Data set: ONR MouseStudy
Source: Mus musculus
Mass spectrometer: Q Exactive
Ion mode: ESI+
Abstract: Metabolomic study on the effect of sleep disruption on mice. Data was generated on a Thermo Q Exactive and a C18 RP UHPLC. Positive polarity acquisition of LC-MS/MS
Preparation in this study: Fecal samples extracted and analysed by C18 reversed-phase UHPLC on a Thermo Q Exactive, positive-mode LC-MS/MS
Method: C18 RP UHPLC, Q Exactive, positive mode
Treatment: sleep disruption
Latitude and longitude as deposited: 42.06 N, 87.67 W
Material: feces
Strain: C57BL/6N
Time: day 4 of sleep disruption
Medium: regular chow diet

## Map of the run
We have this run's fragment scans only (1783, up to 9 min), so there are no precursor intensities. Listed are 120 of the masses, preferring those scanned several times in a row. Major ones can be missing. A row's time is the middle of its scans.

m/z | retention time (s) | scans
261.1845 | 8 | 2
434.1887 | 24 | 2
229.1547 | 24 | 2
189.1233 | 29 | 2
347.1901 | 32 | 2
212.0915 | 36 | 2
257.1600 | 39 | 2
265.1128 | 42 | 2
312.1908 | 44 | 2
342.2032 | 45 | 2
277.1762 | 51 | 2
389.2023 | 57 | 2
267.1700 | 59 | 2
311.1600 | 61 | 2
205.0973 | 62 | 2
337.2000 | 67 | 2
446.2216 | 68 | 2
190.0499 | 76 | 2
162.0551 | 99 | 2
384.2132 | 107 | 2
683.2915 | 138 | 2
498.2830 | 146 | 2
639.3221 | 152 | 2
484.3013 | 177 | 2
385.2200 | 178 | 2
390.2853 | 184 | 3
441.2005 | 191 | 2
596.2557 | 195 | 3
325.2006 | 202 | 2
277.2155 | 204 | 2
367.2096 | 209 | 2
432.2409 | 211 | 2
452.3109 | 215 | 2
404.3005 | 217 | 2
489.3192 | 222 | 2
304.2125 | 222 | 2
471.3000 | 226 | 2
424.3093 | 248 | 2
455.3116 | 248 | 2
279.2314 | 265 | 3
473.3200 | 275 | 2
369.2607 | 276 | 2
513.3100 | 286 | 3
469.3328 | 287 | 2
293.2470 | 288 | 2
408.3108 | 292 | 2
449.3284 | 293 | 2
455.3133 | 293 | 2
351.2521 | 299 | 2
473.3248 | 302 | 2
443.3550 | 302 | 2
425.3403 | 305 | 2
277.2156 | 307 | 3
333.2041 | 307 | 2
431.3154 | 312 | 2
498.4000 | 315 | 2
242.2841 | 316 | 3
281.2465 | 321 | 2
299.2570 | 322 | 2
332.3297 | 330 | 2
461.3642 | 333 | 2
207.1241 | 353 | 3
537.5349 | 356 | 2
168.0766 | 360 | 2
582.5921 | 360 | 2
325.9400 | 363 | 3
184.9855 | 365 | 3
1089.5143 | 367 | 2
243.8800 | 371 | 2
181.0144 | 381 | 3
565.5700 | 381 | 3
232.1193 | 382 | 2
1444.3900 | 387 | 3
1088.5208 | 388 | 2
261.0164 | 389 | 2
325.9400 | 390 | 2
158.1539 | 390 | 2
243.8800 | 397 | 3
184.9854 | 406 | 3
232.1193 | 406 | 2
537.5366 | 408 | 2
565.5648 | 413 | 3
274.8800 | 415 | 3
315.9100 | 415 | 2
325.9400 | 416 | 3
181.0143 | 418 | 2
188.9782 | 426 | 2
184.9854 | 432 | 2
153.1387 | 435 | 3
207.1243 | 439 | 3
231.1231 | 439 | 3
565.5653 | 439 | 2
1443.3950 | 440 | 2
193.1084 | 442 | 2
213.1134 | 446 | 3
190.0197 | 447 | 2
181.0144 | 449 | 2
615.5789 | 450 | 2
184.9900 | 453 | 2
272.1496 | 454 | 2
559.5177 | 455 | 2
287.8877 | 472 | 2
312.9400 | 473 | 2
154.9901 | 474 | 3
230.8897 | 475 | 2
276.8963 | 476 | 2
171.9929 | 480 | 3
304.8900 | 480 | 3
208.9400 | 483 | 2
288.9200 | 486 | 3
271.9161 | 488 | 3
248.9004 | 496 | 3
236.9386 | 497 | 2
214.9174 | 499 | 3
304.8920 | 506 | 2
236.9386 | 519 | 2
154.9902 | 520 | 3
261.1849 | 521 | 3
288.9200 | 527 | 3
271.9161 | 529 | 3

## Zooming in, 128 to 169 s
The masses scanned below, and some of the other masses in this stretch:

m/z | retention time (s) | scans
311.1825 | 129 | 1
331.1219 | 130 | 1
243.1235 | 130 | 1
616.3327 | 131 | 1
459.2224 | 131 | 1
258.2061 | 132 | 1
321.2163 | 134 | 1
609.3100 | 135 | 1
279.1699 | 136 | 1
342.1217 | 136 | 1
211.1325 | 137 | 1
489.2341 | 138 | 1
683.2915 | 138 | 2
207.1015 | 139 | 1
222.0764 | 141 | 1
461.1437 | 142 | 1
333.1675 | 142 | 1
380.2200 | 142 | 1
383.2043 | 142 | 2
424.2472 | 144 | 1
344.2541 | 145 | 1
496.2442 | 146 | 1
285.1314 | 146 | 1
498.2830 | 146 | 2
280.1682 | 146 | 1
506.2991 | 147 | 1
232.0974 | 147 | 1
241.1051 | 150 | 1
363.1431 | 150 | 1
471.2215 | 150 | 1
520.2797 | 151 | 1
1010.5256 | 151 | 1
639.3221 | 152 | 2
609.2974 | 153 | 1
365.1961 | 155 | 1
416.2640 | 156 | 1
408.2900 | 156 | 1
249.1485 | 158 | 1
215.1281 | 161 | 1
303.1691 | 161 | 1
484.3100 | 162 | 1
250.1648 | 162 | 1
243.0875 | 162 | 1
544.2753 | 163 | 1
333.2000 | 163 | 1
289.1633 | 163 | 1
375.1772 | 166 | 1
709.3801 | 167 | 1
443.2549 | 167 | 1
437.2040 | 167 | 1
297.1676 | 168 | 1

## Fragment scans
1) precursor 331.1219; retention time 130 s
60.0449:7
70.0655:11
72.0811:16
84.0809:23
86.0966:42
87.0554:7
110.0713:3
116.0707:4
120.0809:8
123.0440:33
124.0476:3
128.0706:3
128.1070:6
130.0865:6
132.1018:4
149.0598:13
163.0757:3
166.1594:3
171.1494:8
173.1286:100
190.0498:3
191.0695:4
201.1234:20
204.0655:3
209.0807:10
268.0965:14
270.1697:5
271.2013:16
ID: By mass alone: 120.0809 C8H10N+, 87.0554 C3H7N2O+, 86.0966 C5H12N+, 84.0809 C5H10N+, 72.0811 C4H10N+, 70.0655 C4H8N+, 60.0449 C2H6NO+. Often a marker: 86.0966 (leucine or isoleucine immonium), 84.0809 (lysine or pipecolate immonium); isomers are possible. Ranked ion formulas (unconfirmed): C17H20N2O3P+ 0.10.

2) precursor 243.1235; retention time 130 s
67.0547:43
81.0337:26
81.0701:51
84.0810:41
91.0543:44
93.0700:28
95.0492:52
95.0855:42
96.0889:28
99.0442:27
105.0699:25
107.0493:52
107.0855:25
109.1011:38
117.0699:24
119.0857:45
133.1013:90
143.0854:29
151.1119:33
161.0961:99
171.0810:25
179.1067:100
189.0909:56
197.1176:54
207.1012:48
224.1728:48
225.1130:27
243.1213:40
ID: Mass differences fit CH2O2 to 197.1176, 3 H2O to 189.0909, CH2O2 + H2O to 179.1067, C6H10O5 to 81.0701. By mass alone: 133.1013 C10H13+, 119.0857 C9H11+, 109.1011 C8H13+, 107.0855 C8H11+, 105.0699 C8H9+, 95.0855 C7H11+, 93.0700 C7H9+, 91.0543 C7H7+, 84.0810 C5H10N+, 81.0701 C6H9+, 67.0547 C5H7+. Often a marker: 91.0543 (benzyl or tropylium), 84.0810 (lysine or pipecolate immonium); isomers are possible.

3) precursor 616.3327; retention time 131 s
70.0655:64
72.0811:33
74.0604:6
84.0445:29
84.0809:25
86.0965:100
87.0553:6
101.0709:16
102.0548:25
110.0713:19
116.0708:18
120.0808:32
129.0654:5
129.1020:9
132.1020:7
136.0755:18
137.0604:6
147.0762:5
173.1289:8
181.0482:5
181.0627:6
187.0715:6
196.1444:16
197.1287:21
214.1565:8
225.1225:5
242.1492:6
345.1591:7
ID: Ion C26H46N7O10+, likely [M+H]+ of C26H45N7O10; structure open. A better scan would help confirm this. Confidence 0.89.
Annotated peaks: 70.0655 C4H8N+; 72.0811 C4H10N+; 74.0604 C3H8NO+; 84.0445 C4H6NO+; 84.0809 C5H10N+; 86.0965 C5H12N+; 87.0553 C3H7N2O+; 101.0709 C4H9N2O+; 102.0548 C4H8NO2+; 110.0713 C5H8N3+; 116.0708 C5H10NO2+; 120.0808 C8H10N+; 129.0654 C5H9N2O2+; 129.1020 C6H13N2O+; 132.1020 C6H14NO2+; 136.0755 C8H10NO+; 137.0604 C8H9O2+; 147.0762 C5H11N2O3+; 173.1289 C8H17N2O2+; 196.1444 C10H18N3O+; 197.1287 C10H17N2O2+; 225.1225 C11H17N2O3+; 242.1492 C11H20N3O3+

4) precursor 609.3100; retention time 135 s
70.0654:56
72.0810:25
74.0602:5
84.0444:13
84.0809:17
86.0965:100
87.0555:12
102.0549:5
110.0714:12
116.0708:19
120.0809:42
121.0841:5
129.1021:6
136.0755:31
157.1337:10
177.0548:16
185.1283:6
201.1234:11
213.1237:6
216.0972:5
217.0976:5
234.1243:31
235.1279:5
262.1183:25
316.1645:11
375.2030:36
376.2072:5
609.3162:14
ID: By mass alone: 120.0809 C8H10N+, 116.0708 C5H10NO2+, 102.0549 C4H8NO2+, 87.0555 C3H7N2O+, 86.0965 C5H12N+, 84.0809 C5H10N+, 84.0444 C4H6NO+, 74.0602 C3H8NO+, 72.0810 C4H10N+, 70.0654 C4H8N+. Often a marker: 120.0809 (phenylalanine immonium), 86.0965 (leucine or isoleucine immonium), 84.0809 (lysine or pipecolate immonium); isomers are possible.

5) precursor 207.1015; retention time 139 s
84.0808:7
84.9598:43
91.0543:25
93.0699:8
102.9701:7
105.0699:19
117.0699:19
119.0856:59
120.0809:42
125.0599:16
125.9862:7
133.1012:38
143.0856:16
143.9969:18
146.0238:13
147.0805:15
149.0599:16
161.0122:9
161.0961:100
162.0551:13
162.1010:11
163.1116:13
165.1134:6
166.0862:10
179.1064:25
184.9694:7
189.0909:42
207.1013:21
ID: Mass differences fit H2O to 189.0909, CO to 179.1064, CH2O2 to 161.0961, C2H2O3 to 133.1012. By mass alone: 143.0856 C11H11+, 133.1012 C10H13+, 119.0856 C9H11+, 117.0699 C9H9+, 105.0699 C8H9+, 93.0699 C7H9+, 91.0543 C7H7+, 84.0808 C5H10N+. Often a marker: 91.0543 (benzyl or tropylium); isomers are possible.

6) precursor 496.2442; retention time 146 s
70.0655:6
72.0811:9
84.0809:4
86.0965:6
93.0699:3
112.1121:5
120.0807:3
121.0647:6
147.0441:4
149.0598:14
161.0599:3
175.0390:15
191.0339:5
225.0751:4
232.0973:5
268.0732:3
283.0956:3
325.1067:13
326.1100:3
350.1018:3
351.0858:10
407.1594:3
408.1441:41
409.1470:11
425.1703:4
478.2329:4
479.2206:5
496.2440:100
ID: Ion C27H34N3O6+, likely [M+H]+ of C27H33N3O6; structure open. Confidence 0.98.
Annotated peaks: 70.0655 C4H8N+; 72.0811 C4H10N+; 84.0809 C5H10N+; 86.0965 C5H12N+; 93.0699 C7H9+; 112.1121 C7H14N+; 120.0807 C8H10N+; 121.0647 C8H9O+; 147.0441 C9H7O2+; 149.0598 C9H9O2+; 161.0599 C10H9O2+; 175.0390 C10H7O3+; 191.0339 C10H7O4+; 225.0751 C11H13O5+; 232.0973 C13H14NO3+; 283.0956 C17H15O4+; 325.1067 C19H17O5+; 350.1018 C20H16NO5+; 351.0858 C20H15O6+; 407.1594 C23H23N2O5+ (loss of C4H11NO); 408.1441 C23H22NO6+ (loss of C4H12N2); 425.1703 C23H25N2O6+ (loss of C4H9N); 478.2329 C27H32N3O5+ (loss of H2O); 479.2206 C27H31N2O6+ (loss of NH3); 496.2440 precursor
Structure candidates for C27H33N3O6 [M+H]+, most likely first: COc1ccc2cc1Oc1cc(cc(OC)c1O)C=CC(=O)NCCCCNCCCNC(=O)C=C2, p=7%; COc1cc2ccc1Oc1cc(cc(OC)c1O)C=CC(=O)NCCCCNCCCNC(=O)C=C2 (in silico), p=5%; COc1c2ccc(c1OC)Oc1cc(ccc1O)C=CC(=O)NCCCNCCCCNC(=O)C=C2, p=4%; none of these, p=84%

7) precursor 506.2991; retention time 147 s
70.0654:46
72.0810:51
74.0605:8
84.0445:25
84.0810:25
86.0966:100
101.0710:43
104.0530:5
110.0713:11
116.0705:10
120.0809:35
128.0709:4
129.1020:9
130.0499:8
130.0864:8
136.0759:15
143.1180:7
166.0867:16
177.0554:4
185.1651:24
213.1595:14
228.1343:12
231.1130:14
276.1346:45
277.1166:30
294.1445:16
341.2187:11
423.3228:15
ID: Ion C25H40N5O6+, likely [M+H]+ of C25H39N5O6; structure open. Confidence 0.94. Likely class: Polypeptides.
Annotated peaks: 70.0654 C4H8N+; 72.0810 C4H10N+; 74.0605 C3H8NO+; 84.0445 C4H6NO+; 84.0810 C5H10N+; 86.0966 C5H12N+; 101.0710 C4H9N2O+; 110.0713 C5H8N3+; 116.0705 C5H10NO2+; 120.0809 C8H10N+; 128.0709 C6H10NO2+; 129.1020 C6H13N2O+; 130.0499 C5H8NO3+; 130.0864 C6H12NO2+; 136.0759 C8H10NO+; 143.1180 C7H15N2O+; 166.0867 C9H12NO2+; 177.0554 C10H9O3+; 185.1651 C10H21N2O+; 213.1595 C11H21N2O2+; 228.1343 C10H18N3O3+; 231.1130 C13H15N2O2+; 276.1346 C14H18N3O3+; 294.1445 C14H20N3O4+; 341.2187 C16H29N4O4+
Structure candidates for C25H39N5O6 [M+H]+, most likely first: CCC(C)C(N)C(=O)NC(C(=O)NC(CCC(N)=O)C(=O)NC(Cc1ccccc1)C(=O)O)C(C)C (in silico), p=15%; none of these, p=85%

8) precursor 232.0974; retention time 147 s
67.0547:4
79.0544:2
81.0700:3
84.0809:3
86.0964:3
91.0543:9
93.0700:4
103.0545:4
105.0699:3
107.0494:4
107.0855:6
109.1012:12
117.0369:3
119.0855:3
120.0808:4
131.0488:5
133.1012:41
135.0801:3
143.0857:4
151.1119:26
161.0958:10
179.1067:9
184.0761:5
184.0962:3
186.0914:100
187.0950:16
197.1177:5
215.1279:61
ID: The ion is C13H14NO3+. Confidence 0.97.
Annotated peaks: 67.0547 C5H7+; 91.0543 C7H7+; 103.0545 C8H7+; 107.0494 C7H7O+; 107.0855 C8H11+; 131.0488 C9H7O+; 133.1012 C10H13+ (loss of C3HNO3); 161.0958 C11H13O+ (loss of C2HNO2); 184.0761 C12H10NO+ (loss of CH4O2); 186.0914 C12H12NO+ (loss of CH2O2)
Structure candidates for C13H13NO3 [M+H]+, most likely first: 2-(furan-2-ylamino)-3-phenylpropanoic acid, O=C(O)C(Cc1ccccc1)Nc1ccco1, p=6%; O=C(O)C(Cc1ccccc1)N1CC=CC1=O (in silico), p=5%; none of these, p=89%

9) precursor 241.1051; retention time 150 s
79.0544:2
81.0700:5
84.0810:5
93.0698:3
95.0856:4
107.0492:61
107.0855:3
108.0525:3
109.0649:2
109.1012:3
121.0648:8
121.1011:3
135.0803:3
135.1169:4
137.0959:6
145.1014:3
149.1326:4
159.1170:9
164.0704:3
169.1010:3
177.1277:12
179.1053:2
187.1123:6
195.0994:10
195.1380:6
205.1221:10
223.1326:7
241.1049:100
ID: Ion C10H18NaO5+, likely [M+Na]+ of C10H18O5; structure open. This ion alone may not settle the call. Confidence 0.93.
Annotated peaks: 81.0700 C6H9+; 93.0698 C7H9+; 95.0856 C7H11+; 107.0492 C7H7O+; 107.0855 C8H11+; 109.1012 C8H13+; 121.0648 C8H9O+; 135.0803 C9H11O+; 137.0959 C9H13O+; 195.0994 C9H16NaO3+ (loss of CH2O2); 241.1049 precursor

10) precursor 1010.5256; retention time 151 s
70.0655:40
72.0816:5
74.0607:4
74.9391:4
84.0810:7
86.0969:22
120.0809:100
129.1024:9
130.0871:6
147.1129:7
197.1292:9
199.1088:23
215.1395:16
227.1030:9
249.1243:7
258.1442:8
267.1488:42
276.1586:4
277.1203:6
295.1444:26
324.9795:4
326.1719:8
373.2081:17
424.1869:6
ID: The ion is C49H72N9O14+. Confidence 0.92. Likely class: Carboxylic acids and derivatives.
Annotated peaks: 70.0655 C4H8N+; 72.0816 C4H10N+; 74.0607 C3H8NO+; 84.0810 C5H10N+; 86.0969 C5H12N+; 120.0809 C8H10N+; 129.1024 C6H13N2O+; 130.0871 C6H12NO2+; 147.1129 C6H15N2O2+; 197.1292 C10H17N2O2+; 199.1088 C9H15N2O3+; 215.1395 C10H19N2O3+; 249.1243 C13H17N2O3+; 258.1442 C11H20N3O4+; 267.1488 C17H19N2O+; 295.1444 C18H19N2O2+; 324.9795 C7H5N2O13+

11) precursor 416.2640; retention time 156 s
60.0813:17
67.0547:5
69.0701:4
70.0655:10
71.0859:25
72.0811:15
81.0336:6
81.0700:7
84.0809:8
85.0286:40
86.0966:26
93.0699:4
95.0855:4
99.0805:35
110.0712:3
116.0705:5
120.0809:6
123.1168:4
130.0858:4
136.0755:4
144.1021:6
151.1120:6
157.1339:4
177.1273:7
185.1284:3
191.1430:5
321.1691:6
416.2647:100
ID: Ion C21H38NO7+, likely [M+H]+ of C21H37NO7; structure open. Confidence 0.94. Likely class: Fatty Acyls.
Annotated peaks: 60.0813 C3H10N+; 67.0547 C5H7+; 69.0701 C5H9+; 70.0655 C4H8N+; 71.0859 C5H11+; 72.0811 C4H10N+; 81.0336 C5H5O+; 81.0700 C6H9+; 84.0809 C5H10N+; 85.0286 C4H5O2+; 86.0966 C5H12N+; 93.0699 C7H9+; 95.0855 C7H11+; 99.0805 C6H11O+; 116.0705 C5H10NO2+; 120.0809 C8H10N+; 123.1168 C9H15+; 130.0858 C6H12NO2+; 136.0755 C8H10NO+; 144.1021 C7H14NO2+; 151.1120 C10H15O+; 177.1273 C12H17O+; 191.1430 C13H19O+; 321.1691 C18H25O5+; 416.2647 precursor

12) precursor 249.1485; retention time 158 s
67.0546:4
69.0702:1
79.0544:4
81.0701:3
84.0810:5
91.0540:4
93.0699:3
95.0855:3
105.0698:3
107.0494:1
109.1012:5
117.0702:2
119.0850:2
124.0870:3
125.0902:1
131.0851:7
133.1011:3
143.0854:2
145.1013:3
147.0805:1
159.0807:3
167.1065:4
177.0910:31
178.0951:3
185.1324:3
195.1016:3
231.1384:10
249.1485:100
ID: Level 4: C15H21O3+.
Annotated peaks: 67.0546 C5H7+; 69.0702 C5H9+; 79.0544 C6H7+; 81.0701 C6H9+; 91.0540 C7H7+; 93.0699 C7H9+; 95.0855 C7H11+; 105.0698 C8H9+; 107.0494 C7H7O+; 109.1012 C8H13+; 117.0702 C9H9+; 119.0850 C9H11+; 131.0851 C10H11+; 133.1011 C10H13+; 143.0854 C11H11+; 145.1013 C11H13+; 147.0805 C10H11O+; 159.0807 C11H11O+ (loss of C4H10O2); 167.1065 C10H15O2+ (loss of C5H6O); 177.0910 C11H13O2+ (loss of C4H8O); 185.1324 C14H17+ (loss of CH2O2 + H2O); 195.1016 C11H15O3+ (loss of C4H6); 231.1384 C15H19O2+ (loss of H2O); 249.1485 precursor

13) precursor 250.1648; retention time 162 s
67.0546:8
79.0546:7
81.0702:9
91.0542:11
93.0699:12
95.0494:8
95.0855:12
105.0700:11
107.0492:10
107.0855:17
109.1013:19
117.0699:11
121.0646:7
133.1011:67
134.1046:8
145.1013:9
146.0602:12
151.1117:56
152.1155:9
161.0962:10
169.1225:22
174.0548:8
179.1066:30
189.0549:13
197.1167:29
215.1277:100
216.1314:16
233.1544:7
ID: Ion C11H24NO5+, likely [M+NH4]+ of C11H20O5; structure open. Confidence 0.99.
Annotated peaks: 67.0546 C5H7+; 79.0546 C6H7+; 81.0702 C6H9+; 91.0542 C7H7+; 93.0699 C7H9+; 95.0494 C6H7O+; 95.0855 C7H11+; 105.0700 C8H9+; 107.0492 C7H7O+; 107.0855 C8H11+; 109.1013 C8H13+; 117.0699 C9H9+; 121.0646 C8H9O+; 133.1011 C10H13+; 151.1117 C10H15O+; 161.0962 C11H13O+; 169.1225 C10H17O2+; 179.1066 C11H15O2+; 197.1167 C11H17O3+ (loss of 2 H2O + NH3); 215.1277 C11H19O4+ (loss of H2O + NH3)

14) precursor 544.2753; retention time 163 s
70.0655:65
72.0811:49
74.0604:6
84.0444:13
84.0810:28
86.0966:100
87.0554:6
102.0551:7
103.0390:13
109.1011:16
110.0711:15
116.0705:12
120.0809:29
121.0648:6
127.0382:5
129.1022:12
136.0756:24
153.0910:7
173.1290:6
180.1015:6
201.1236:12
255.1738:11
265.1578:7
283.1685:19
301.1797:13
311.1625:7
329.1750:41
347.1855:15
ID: By mass alone: 120.0809 C8H10N+, 116.0705 C5H10NO2+, 109.1011 C8H13+, 103.0390 C4H7O3+, 102.0551 C4H8NO2+, 87.0554 C3H7N2O+, 86.0966 C5H12N+, 84.0810 C5H10N+, 84.0444 C4H6NO+, 74.0604 C3H8NO+, 72.0811 C4H10N+, 70.0655 C4H8N+. Often a marker: 120.0809 (phenylalanine immonium), 86.0966 (leucine or isoleucine immonium), 84.0810 (lysine or pipecolate immonium); isomers are possible.

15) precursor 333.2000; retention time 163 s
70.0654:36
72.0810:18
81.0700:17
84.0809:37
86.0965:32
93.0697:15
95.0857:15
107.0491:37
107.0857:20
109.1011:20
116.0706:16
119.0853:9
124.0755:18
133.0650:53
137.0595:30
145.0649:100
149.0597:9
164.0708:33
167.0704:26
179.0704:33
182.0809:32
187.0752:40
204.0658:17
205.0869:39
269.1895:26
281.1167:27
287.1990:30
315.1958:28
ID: By mass alone: 119.0853 C9H11+, 116.0706 C5H10NO2+, 109.1011 C8H13+, 107.0857 C8H11+, 95.0857 C7H11+, 93.0697 C7H9+, 86.0965 C5H12N+, 84.0809 C5H10N+, 81.0700 C6H9+, 72.0810 C4H10N+, 70.0654 C4H8N+. Often a marker: 86.0965 (leucine or isoleucine immonium), 84.0809 (lysine or pipecolate immonium), 70.0654 (proline immonium); isomers are possible.

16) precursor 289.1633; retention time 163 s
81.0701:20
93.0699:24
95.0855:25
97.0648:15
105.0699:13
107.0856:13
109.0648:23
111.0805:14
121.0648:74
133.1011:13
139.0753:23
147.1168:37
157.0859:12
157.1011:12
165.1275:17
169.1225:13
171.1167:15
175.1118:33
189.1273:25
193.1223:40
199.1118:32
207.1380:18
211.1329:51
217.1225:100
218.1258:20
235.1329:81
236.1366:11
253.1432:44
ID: Ion C14H25O6+, likely [M+H]+ of C14H24O6; structure open. Confidence 0.99.
Annotated peaks: 81.0701 C6H9+; 93.0699 C7H9+; 95.0855 C7H11+; 97.0648 C6H9O+; 105.0699 C8H9+; 107.0856 C8H11+; 109.0648 C7H9O+; 111.0805 C7H11O+; 121.0648 C8H9O+; 133.1011 C10H13+; 139.0753 C8H11O2+; 147.1168 C11H15+; 157.0859 C8H13O3+; 157.1011 C12H13+; 165.1275 C11H17O+; 169.1225 C10H17O2+; 171.1167 C13H15+; 175.1118 C12H15O+; 189.1273 C13H17O+; 193.1223 C12H17O2+; 199.1118 C14H15O+; 207.1380 C13H19O2+; 211.1329 C12H19O3+ (loss of C2H6O3); 217.1225 C14H17O2+; 235.1329 C14H19O3+ (loss of 3 H2O); 253.1432 C14H21O4+ (loss of 2 H2O)
Structure candidates for C14H24O6 [M+H]+, most likely first: 3,10-dihydroxy-4,9-dimethyldodec-6-enedioic acid, CC(CC=CCC(C)C(O)CC(=O)O)C(O)CC(=O)O, p=30%; none of these, p=70%

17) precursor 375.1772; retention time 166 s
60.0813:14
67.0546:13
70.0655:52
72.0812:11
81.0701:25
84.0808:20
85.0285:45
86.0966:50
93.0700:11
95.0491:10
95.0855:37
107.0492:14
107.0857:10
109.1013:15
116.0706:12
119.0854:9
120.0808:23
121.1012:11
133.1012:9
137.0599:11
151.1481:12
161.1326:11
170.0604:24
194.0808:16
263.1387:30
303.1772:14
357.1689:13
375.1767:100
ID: By mass alone: 161.1326 C12H17+, 151.1481 C11H19+, 133.1012 C10H13+, 120.0808 C8H10N+, 119.0854 C9H11+, 116.0706 C5H10NO2+, 109.1013 C8H13+, 107.0857 C8H11+, 95.0855 C7H11+, 93.0700 C7H9+, 86.0966 C5H12N+, 85.0285 C4H5O2+, 84.0808 C5H10N+, 81.0701 C6H9+, 72.0812 C4H10N+, 70.0655 C4H8N+, 67.0546 C5H7+, 60.0813 C3H10N+. Often a marker: 120.0808 (phenylalanine immonium), 86.0966 (leucine or isoleucine immonium), 85.0285 (the acylcarnitine marker); isomers are possible. Ranked ion formulas (unconfirmed): C16H27N2O8+ 0.43; C17H31N2O3S2+ 0.10.

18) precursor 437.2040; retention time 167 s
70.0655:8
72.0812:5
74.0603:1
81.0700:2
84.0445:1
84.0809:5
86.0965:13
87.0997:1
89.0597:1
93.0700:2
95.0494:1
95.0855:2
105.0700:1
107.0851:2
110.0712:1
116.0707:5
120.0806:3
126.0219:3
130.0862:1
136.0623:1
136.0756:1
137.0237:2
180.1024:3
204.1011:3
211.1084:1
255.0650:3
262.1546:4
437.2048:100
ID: Ion C23H30N2NaO5+, likely [M+Na]+ of C23H30N2O5; structure open. Confidence 0.92. Likely class: Phenols. This ion alone may not settle the call.
Annotated peaks: 70.0655 C4H8N+; 72.0812 C4H10N+; 74.0603 C3H8NO+; 81.0700 C6H9+; 84.0445 C4H6NO+; 84.0809 C5H10N+; 86.0965 C5H12N+; 93.0700 C7H9+; 95.0494 C6H7O+; 95.0855 C7H11+; 105.0700 C8H9+; 107.0851 C8H11+; 116.0707 C5H10NO2+; 120.0806 C8H10N+; 130.0862 C6H12NO2+; 136.0756 C8H10NO+; 137.0237 C7H5O3+; 180.1024 C10H14NO2+; 204.1011 C12H14NO2+; 255.0650 C15H11O4+; 437.2048 precursor

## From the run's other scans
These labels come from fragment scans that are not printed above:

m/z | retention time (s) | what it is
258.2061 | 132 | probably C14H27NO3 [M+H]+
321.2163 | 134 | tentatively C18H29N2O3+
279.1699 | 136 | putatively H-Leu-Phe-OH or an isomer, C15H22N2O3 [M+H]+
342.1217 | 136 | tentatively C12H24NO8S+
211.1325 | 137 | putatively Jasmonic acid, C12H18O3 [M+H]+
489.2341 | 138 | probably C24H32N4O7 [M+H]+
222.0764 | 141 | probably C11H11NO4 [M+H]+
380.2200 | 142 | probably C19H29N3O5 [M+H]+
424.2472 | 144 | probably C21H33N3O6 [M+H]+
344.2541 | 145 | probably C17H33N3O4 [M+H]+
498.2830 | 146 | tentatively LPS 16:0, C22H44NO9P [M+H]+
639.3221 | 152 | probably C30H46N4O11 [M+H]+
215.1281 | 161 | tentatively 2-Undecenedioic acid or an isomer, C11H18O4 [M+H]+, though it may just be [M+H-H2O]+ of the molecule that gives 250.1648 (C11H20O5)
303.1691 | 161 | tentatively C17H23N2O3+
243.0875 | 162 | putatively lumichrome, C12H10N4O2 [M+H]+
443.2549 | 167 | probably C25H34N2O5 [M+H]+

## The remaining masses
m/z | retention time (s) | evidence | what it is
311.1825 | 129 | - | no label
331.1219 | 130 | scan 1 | no label
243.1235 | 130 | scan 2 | no label
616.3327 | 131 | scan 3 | probably C26H45N7O10 [M+H]+
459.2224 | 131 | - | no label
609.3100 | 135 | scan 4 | no label
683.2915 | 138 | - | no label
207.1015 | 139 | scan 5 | no label
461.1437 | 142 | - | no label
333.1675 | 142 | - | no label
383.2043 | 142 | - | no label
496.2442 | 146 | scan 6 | probably C27H33N3O6 [M+H]+
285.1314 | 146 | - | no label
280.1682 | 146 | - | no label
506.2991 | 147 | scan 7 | probably C25H39N5O6 [M+H]+
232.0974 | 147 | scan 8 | C13H14NO3+
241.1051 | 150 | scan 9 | probably C10H18O5 [M+Na]+
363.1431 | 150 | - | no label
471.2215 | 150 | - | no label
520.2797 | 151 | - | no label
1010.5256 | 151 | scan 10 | C49H72N9O14+
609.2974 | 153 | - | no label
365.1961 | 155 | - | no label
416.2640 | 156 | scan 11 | probably C21H37NO7 [M+H]+
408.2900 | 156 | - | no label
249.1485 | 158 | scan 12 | C15H21O3+
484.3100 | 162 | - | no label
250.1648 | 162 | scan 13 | probably C11H20O5 [M+NH4]+
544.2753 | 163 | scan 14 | no label
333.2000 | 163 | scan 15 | no label
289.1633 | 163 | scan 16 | probably C14H24O6 [M+H]+
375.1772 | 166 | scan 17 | no label
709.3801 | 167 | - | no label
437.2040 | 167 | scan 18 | probably C23H30N2O5 [M+Na]+
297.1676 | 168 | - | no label